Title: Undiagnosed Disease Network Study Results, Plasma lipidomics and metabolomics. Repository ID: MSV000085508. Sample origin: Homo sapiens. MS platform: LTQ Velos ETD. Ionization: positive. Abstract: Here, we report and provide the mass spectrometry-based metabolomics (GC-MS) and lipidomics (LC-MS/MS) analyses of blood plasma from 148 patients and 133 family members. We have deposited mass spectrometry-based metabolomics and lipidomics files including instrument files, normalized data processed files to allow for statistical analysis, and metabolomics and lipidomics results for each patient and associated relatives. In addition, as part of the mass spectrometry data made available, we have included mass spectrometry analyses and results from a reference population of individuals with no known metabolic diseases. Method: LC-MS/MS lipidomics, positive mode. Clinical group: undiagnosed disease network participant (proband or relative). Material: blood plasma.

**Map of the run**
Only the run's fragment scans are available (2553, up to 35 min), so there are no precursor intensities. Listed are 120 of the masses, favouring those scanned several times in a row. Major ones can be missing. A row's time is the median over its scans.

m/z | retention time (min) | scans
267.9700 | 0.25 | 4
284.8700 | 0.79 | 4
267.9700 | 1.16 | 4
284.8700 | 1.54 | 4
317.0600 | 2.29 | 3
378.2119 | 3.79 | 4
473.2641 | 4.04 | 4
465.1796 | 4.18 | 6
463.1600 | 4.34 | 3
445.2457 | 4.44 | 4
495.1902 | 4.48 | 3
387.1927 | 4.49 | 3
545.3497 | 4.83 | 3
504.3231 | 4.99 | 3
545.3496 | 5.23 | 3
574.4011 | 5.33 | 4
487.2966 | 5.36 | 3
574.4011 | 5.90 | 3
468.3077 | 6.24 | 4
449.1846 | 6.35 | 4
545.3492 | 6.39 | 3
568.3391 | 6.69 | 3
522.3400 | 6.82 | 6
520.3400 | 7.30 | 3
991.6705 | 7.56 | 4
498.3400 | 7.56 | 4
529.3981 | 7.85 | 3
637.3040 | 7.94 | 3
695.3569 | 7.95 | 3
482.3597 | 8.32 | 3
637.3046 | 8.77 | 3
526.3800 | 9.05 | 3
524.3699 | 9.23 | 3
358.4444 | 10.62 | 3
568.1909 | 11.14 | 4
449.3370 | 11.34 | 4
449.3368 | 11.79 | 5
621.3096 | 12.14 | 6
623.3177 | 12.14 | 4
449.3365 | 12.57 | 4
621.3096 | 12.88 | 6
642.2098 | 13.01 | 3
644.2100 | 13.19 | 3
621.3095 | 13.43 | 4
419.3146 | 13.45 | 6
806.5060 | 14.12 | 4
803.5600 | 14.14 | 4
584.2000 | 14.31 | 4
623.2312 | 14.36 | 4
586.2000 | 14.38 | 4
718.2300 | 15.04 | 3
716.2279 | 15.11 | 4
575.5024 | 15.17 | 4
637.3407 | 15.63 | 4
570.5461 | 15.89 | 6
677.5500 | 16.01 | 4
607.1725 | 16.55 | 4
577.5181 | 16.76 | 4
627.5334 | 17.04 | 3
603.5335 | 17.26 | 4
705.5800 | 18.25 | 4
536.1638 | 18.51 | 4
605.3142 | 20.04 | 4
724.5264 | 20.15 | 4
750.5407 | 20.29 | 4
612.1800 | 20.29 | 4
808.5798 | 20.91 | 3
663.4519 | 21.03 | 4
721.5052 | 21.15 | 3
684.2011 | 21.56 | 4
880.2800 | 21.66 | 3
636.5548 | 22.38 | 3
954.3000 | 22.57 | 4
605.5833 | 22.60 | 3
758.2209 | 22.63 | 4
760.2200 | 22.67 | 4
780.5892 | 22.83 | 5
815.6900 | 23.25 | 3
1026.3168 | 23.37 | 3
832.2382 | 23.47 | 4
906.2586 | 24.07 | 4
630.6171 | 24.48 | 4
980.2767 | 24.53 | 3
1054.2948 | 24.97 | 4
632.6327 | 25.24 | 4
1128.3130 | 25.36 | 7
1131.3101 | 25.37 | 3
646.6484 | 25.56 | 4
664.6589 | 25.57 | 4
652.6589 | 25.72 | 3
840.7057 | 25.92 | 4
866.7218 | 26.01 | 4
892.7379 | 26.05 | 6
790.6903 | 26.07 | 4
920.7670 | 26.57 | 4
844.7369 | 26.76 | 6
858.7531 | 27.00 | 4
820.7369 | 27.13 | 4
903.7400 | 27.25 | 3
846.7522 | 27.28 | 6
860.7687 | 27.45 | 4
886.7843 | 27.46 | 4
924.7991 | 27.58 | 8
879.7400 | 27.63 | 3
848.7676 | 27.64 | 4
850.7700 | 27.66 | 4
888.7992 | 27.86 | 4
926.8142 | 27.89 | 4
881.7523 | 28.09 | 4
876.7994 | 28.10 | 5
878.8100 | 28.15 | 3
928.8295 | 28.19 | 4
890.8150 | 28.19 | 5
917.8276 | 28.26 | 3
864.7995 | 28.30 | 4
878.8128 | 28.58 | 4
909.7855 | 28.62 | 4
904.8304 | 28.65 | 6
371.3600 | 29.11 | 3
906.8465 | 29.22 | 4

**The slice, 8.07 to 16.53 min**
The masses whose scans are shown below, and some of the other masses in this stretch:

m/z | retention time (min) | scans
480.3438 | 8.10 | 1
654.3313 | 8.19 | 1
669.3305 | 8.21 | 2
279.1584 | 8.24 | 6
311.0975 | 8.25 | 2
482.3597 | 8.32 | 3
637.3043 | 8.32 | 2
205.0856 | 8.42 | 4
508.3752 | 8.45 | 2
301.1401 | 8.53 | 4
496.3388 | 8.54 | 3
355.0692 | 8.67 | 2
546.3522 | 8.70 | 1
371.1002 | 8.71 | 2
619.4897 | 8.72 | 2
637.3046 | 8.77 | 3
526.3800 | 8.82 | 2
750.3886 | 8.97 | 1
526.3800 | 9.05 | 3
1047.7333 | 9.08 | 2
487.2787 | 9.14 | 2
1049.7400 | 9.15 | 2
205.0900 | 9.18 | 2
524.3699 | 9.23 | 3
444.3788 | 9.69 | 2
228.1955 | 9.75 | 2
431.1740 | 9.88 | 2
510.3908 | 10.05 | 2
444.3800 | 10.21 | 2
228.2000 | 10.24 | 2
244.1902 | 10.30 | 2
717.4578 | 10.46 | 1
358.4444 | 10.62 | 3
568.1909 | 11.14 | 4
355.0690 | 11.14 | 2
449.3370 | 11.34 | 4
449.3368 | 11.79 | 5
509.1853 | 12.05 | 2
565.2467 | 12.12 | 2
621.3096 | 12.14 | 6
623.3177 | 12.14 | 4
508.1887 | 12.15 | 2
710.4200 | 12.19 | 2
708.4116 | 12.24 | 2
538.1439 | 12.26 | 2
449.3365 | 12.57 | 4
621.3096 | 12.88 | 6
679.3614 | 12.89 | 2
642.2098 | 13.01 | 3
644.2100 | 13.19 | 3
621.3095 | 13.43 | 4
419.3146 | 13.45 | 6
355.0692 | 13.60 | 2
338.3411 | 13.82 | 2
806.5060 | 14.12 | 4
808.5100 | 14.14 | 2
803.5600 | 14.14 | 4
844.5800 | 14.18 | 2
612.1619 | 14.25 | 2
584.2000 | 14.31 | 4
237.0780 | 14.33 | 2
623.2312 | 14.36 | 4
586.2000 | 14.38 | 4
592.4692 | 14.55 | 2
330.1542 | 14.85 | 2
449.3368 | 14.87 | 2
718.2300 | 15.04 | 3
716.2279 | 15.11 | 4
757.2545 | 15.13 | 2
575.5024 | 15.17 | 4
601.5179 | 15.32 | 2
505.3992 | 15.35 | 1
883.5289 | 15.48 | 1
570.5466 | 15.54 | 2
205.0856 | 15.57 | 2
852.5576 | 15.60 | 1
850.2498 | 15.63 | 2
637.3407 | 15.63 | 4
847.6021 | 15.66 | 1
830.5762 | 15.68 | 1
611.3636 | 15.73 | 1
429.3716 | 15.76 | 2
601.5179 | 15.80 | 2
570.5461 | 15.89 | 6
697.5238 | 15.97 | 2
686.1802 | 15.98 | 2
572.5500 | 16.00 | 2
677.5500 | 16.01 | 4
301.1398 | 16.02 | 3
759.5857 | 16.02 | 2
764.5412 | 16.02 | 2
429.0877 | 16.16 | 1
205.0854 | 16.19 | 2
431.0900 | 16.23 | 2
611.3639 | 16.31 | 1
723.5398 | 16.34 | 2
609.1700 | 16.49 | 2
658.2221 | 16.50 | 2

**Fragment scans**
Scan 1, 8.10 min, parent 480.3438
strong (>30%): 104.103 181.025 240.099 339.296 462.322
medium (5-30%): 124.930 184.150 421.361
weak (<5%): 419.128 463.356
Ion formula C24H51NO6P+; adduct and structure open.

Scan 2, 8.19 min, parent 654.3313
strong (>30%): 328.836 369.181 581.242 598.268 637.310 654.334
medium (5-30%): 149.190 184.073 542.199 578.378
Ion formula probably C33H54NO8P2+. A better scan would help confirm this.
Fragment ions: 184.073 C5H15NO4P+ | 369.181 C19H30O5P+ | 581.242 C29H43O8P2+ | 598.268 C29H46NO8P2+ | 654.334 precursor

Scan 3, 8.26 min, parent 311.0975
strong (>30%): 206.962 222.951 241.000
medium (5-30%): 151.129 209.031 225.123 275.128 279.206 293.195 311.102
Reads as siloxane background ion. A better scan would help confirm this.

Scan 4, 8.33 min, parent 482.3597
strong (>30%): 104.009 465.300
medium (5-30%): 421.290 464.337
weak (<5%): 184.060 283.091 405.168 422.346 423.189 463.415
Ion formula C24H53NO6P+; adduct and structure open. A better scan would help confirm this.

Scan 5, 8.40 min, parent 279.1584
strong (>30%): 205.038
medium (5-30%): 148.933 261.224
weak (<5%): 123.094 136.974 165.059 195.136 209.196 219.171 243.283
Ion formula C16H23O4+; adduct and structure open. A better scan would help confirm this. Much of the strong signal is not assigned to this ion.

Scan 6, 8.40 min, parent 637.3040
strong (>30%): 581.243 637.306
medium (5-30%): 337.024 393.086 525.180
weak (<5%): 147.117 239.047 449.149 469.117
[M+H]+ of C33H50O8P2; best candidate, uncertain: CC(C)(C)c1ccc(OP2(=O)OCC3(CO2)COP(=O)(Oc2ccc(C(C)(C)C)cc2C(C)(C)C)OC3)c(C(C)(C)C)c1. A better scan would help confirm this.
Ranked candidates for C33H50O8P2 [M+H]+: CC(C)(C)c1ccc(OP2(=O)OCC3(CO2)COP(=O)(Oc2ccc(C(C)(C)C)cc2C(C)(C)C)OC3)c(C(C)(C)C)c1, p=0.60 | something else, p=0.40
Fragment ions: 337.024 C11H15O8P2+ | 393.086 C15H23O8P2+ | 469.117 C21H27O8P2+ | 525.180 C25H35O8P2+ | 581.243 C29H43O8P2+ | 637.306 precursor

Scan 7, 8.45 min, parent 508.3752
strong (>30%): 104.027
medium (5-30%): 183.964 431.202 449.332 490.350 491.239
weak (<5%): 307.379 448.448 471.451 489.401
Ion formula probably C26H55NO6P+.

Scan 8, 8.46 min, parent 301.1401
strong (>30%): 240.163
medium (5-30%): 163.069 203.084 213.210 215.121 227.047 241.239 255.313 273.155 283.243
Ion formula C16H22NaO4+; adduct and structure open. This ion alone may not settle the call. Much of the strong signal is not assigned to this ion.

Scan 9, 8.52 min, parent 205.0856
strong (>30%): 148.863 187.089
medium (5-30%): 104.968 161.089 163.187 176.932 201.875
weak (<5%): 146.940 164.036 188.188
Ion formula probably C12H13O3+. A better scan would help confirm this. Much of the strong signal is not assigned to this ion.

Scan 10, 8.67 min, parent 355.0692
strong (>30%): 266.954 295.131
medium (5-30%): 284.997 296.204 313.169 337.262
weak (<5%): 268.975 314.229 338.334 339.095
Reads as siloxane background ion. A better scan would help confirm this.

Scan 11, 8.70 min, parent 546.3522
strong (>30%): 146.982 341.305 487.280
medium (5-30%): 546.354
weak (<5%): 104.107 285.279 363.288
Likely the lipid LPC 18:0 (C26H54NO7P, [M+Na]+).
Fragment ions: 146.982 C2H5NaO4P+ | 341.305 C21H41O3+ | 487.280 C23H45NaO7P+ | 546.354 precursor

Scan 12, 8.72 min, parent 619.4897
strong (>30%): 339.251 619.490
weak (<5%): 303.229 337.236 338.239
Ion formula probably C36H68NaO6+.
Fragment ions: 337.236 C18H34NaO4+ | 339.251 C18H36NaO4+ | 619.490 precursor

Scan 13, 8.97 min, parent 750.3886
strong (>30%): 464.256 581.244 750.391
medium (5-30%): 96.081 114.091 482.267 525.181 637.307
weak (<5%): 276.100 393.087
Ranked ion formulas (unconfirmed): C48H52N3O5+ 0.11. By mass alone: 114.091 C6H12NO+, 96.081 C6H10N+.

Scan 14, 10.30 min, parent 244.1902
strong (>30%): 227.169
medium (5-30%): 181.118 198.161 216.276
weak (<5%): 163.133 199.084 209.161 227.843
Ion formula probably C13H26NO3+. Much of the strong signal is not assigned to this ion.

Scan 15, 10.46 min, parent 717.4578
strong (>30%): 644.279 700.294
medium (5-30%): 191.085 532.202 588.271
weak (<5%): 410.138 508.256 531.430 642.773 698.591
Ion formula probably C42H61N4O6+. A better scan would help confirm this. Much of the strong signal is not assigned to this ion.

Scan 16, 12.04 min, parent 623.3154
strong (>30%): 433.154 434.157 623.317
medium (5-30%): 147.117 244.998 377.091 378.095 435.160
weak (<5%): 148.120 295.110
Ion formula probably C33H51O7P2+. What was isolated is the M+2 isotope of that ion.

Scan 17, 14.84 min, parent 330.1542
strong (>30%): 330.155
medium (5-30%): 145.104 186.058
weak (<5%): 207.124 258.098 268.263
Ranked ion formulas (unconfirmed): C16H28NO2S2+ 0.52. The first would be C16H27NO2S2 as [M+H]+. Assuming C16H28NO2S2+: fragment formulas: 258.098 C12H20NOS2+, 207.124 C10H23S2+, 186.058 C8H12NO2S+, 145.104 C8H17S+.

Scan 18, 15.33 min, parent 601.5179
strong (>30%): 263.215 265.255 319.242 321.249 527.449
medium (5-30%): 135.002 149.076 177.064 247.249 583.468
Ion formula probably C39H69O4+. A better scan would help confirm this.

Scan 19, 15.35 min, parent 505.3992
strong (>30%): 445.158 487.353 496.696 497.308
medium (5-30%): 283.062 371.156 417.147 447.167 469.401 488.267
Ion formula probably C30H53N2O4+. A better scan would help confirm this. Much of the strong signal is not assigned to this ion.

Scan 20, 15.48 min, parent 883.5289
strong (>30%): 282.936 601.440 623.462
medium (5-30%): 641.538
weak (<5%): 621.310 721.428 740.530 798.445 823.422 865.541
Likely the lipid PI 36:3 (C45H81O13P, [M+Na]+). A better scan would help confirm this.
Fragment ions: 601.440 C37H62O4P+

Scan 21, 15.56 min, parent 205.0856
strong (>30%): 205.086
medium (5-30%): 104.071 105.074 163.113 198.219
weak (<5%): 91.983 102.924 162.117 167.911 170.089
Ion formula probably C12H13O3+. A better scan would help confirm this.

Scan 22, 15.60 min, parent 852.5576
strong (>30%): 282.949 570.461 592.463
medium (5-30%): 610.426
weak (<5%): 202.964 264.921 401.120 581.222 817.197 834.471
A weak lead: PI 34:2, C43H79O13P, [M+NH4]+. This ion alone may not settle the call.
Fragment ions: 282.949 C6H4O11P+ | 592.463 C36H65O4P+•

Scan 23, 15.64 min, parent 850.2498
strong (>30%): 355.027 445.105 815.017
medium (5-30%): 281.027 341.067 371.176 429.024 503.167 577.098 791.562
Reads as siloxane background ion. A better scan would help confirm this.

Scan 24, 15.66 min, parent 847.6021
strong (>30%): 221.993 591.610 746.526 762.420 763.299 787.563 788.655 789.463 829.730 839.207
Ion formula probably C48H83N2O10+. A better scan would help confirm this.

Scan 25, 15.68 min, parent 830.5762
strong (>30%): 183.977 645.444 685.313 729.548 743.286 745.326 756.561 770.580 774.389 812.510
Ion formula probably C48H80NO10+. This ion alone may not settle the call. Much of the strong signal is not assigned to this ion.

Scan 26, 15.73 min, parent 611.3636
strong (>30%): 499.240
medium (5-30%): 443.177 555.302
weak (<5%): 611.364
Ion formula probably C40H52O3P+. Class: Benzene and substituted derivatives.
Ranked candidates for C40H51O3P [M+H]+: CC(C)(C)c1ccc(OP(Oc2ccc(-c3ccccc3)cc2)Oc2ccc(C(C)(C)C)cc2C(C)(C)C)c(C(C)(C)C)c1 (in silico), p=0.10 | something else, p=0.90
Fragment ions: 443.177 C28H28O3P+ | 499.240 C32H36O3P+ | 555.302 C36H44O3P+ | 611.364 precursor

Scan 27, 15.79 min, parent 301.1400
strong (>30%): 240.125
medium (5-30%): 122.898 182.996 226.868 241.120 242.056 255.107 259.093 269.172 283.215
Ion formula probably C16H22NaO4+. A better scan would help confirm this.

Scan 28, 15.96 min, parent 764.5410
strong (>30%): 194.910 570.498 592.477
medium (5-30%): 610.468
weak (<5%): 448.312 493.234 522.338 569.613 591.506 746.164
Ion formula probably C40H79NO10P+. A better scan would help confirm this.

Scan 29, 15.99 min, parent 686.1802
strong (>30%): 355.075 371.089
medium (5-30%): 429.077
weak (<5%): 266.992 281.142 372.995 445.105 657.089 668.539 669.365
Reads as siloxane background ion. A better scan would help confirm this.

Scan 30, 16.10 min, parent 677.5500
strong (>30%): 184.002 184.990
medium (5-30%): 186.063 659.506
Reads as inorganic or metal-containing ion. A better scan would help confirm this.

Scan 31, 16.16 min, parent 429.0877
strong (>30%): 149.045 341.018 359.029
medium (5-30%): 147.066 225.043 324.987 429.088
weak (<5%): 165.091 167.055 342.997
Reads as siloxane background ion.

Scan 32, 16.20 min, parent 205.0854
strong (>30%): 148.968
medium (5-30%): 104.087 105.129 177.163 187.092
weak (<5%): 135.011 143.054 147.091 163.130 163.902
Ion formula probably C12H13O3+. A better scan would help confirm this. Much of the strong signal is not assigned to this ion.

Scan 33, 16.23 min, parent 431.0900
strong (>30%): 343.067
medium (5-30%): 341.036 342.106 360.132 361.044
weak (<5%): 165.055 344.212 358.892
Reads as inorganic or metal-containing ion. A better scan would help confirm this.

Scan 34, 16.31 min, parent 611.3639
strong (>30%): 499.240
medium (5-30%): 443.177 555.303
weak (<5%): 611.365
Ion formula probably C40H52O3P+. Class: Benzene and substituted derivatives.
Ranked candidates for C40H51O3P [M+H]+: CC(C)(C)c1ccc(OP(Oc2ccc(-c3ccccc3)cc2)Oc2ccc(C(C)(C)C)cc2C(C)(C)C)c(C(C)(C)C)c1 (in silico), p=0.10 | something else, p=0.90
Fragment ions: 443.177 C28H28O3P+ | 499.240 C32H36O3P+ | 555.303 C36H44O3P+ | 611.365 precursor

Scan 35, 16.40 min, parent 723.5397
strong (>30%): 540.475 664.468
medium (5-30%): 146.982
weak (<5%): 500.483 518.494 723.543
A weak lead: SM 34:2;O2, C39H77N2O6P, [M+Na]+.
Fragment ions: 146.982 C2H5NaO4P+ | 664.468 C36H68NNaO6P+ | 723.543 precursor

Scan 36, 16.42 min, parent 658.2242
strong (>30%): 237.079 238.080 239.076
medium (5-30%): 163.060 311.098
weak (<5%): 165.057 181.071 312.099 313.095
Ranked ion formulas (unconfirmed): C40H36NO6S+ 0.30.

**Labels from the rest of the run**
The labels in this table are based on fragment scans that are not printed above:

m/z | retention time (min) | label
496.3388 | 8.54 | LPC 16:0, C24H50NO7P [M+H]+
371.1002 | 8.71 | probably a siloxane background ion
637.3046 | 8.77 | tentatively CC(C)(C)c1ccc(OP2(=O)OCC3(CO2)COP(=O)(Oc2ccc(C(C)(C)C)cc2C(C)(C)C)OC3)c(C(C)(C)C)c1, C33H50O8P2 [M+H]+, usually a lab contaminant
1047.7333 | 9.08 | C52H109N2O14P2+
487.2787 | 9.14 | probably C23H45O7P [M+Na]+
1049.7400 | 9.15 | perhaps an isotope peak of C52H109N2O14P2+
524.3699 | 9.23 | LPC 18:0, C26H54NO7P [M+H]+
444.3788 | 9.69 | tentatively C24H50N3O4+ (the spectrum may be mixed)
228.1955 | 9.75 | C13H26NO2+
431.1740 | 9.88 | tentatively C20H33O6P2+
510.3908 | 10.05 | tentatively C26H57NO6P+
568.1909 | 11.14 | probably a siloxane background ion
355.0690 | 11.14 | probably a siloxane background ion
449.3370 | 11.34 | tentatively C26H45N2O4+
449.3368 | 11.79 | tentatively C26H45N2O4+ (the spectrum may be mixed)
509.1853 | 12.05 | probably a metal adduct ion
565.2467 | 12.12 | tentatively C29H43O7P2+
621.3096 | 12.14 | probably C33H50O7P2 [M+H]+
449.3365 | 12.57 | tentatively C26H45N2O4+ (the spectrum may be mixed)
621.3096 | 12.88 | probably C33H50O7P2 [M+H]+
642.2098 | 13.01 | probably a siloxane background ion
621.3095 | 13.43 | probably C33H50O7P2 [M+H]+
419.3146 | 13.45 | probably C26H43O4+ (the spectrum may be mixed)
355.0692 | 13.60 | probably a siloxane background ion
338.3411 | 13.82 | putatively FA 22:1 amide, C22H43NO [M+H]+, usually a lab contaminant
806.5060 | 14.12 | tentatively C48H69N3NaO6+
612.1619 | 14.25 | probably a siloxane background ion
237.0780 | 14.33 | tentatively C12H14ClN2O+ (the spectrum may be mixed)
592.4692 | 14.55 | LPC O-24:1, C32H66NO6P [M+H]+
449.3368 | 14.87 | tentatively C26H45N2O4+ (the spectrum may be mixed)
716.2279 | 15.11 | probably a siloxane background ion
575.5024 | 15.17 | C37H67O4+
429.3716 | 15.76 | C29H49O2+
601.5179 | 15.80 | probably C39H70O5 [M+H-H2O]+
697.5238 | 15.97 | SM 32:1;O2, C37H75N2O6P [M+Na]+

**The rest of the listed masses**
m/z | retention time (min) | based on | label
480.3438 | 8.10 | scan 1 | probably C24H51NO6P+
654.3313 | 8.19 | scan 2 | tentatively C33H54NO8P2+
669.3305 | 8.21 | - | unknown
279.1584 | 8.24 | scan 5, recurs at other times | probably C16H23O4+ (the spectrum may be mixed) (perhaps background, or a peak's tail)
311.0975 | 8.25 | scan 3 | probably a siloxane background ion
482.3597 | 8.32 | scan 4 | probably C24H53NO6P+
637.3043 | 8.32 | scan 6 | tentatively CC(C)(C)c1ccc(OP2(=O)OCC3(CO2)COP(=O)(Oc2ccc(C(C)(C)C)cc2C(C)(C)C)OC3)c(C(C)(C)C)c1, C33H50O8P2 [M+H]+, usually a lab contaminant
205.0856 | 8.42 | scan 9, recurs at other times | tentatively C12H13O3+ (the spectrum may be mixed) (perhaps background, or a peak's tail)
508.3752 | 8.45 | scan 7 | tentatively C26H55NO6P+
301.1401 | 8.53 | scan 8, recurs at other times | probably C16H22NaO4+ (the spectrum may be mixed) (perhaps background, or a peak's tail)
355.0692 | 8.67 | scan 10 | probably a siloxane background ion
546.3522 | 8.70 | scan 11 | likely LPC 18:0, C26H54NO7P [M+Na]+
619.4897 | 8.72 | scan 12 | tentatively C36H68NaO6+
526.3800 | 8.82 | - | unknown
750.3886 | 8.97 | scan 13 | unknown
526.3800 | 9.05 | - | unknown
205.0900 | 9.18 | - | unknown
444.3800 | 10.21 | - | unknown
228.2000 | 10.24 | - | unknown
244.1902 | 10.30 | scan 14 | tentatively C13H26NO3+ (the spectrum may be mixed)
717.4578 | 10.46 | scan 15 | tentatively C42H61N4O6+ (the spectrum may be mixed)
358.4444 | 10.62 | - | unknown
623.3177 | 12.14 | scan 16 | perhaps an isotope peak of C33H51O7P2+
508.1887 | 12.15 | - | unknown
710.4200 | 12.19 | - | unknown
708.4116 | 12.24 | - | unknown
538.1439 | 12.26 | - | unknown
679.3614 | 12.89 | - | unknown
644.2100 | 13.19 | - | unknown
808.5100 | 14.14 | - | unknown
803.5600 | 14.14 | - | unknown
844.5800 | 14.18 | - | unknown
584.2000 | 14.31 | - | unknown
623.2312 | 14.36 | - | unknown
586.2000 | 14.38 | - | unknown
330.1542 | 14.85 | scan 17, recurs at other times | unknown (perhaps background, or a peak's tail)
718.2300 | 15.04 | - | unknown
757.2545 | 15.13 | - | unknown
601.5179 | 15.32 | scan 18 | tentatively C39H69O4+
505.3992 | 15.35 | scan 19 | tentatively C30H53N2O4+ (the spectrum may be mixed)
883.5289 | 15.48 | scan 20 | likely PI 36:3, C45H81O13P [M+Na]+
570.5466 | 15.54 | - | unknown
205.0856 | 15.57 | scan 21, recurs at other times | tentatively C12H13O3+ (perhaps background, or a peak's tail)
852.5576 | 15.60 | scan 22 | tentatively PI 34:2, C43H79O13P [M+NH4]+
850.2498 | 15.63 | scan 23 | probably a siloxane background ion
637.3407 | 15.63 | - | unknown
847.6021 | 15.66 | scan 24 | tentatively C48H83N2O10+
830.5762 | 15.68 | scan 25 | tentatively C48H80NO10+ (the spectrum may be mixed)
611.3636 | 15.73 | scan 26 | tentatively C40H52O3P+
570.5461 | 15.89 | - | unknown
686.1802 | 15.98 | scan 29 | probably a siloxane background ion
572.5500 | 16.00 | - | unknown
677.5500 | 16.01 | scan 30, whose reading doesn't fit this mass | unknown
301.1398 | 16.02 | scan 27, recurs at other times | tentatively C16H22NaO4+ (perhaps background, or a peak's tail)
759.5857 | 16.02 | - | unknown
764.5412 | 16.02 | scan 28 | tentatively C40H79NO10P+
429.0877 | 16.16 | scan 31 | probably a siloxane background ion
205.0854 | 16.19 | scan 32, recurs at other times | tentatively C12H13O3+ (the spectrum may be mixed) (perhaps background, or a peak's tail)
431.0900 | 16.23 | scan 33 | probably an inorganic or metal-containing ion
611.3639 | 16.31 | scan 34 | tentatively C40H52O3P+
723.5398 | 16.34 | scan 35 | tentatively SM 34:2;O2, C39H77N2O6P [M+Na]+
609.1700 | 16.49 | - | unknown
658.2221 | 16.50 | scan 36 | unknown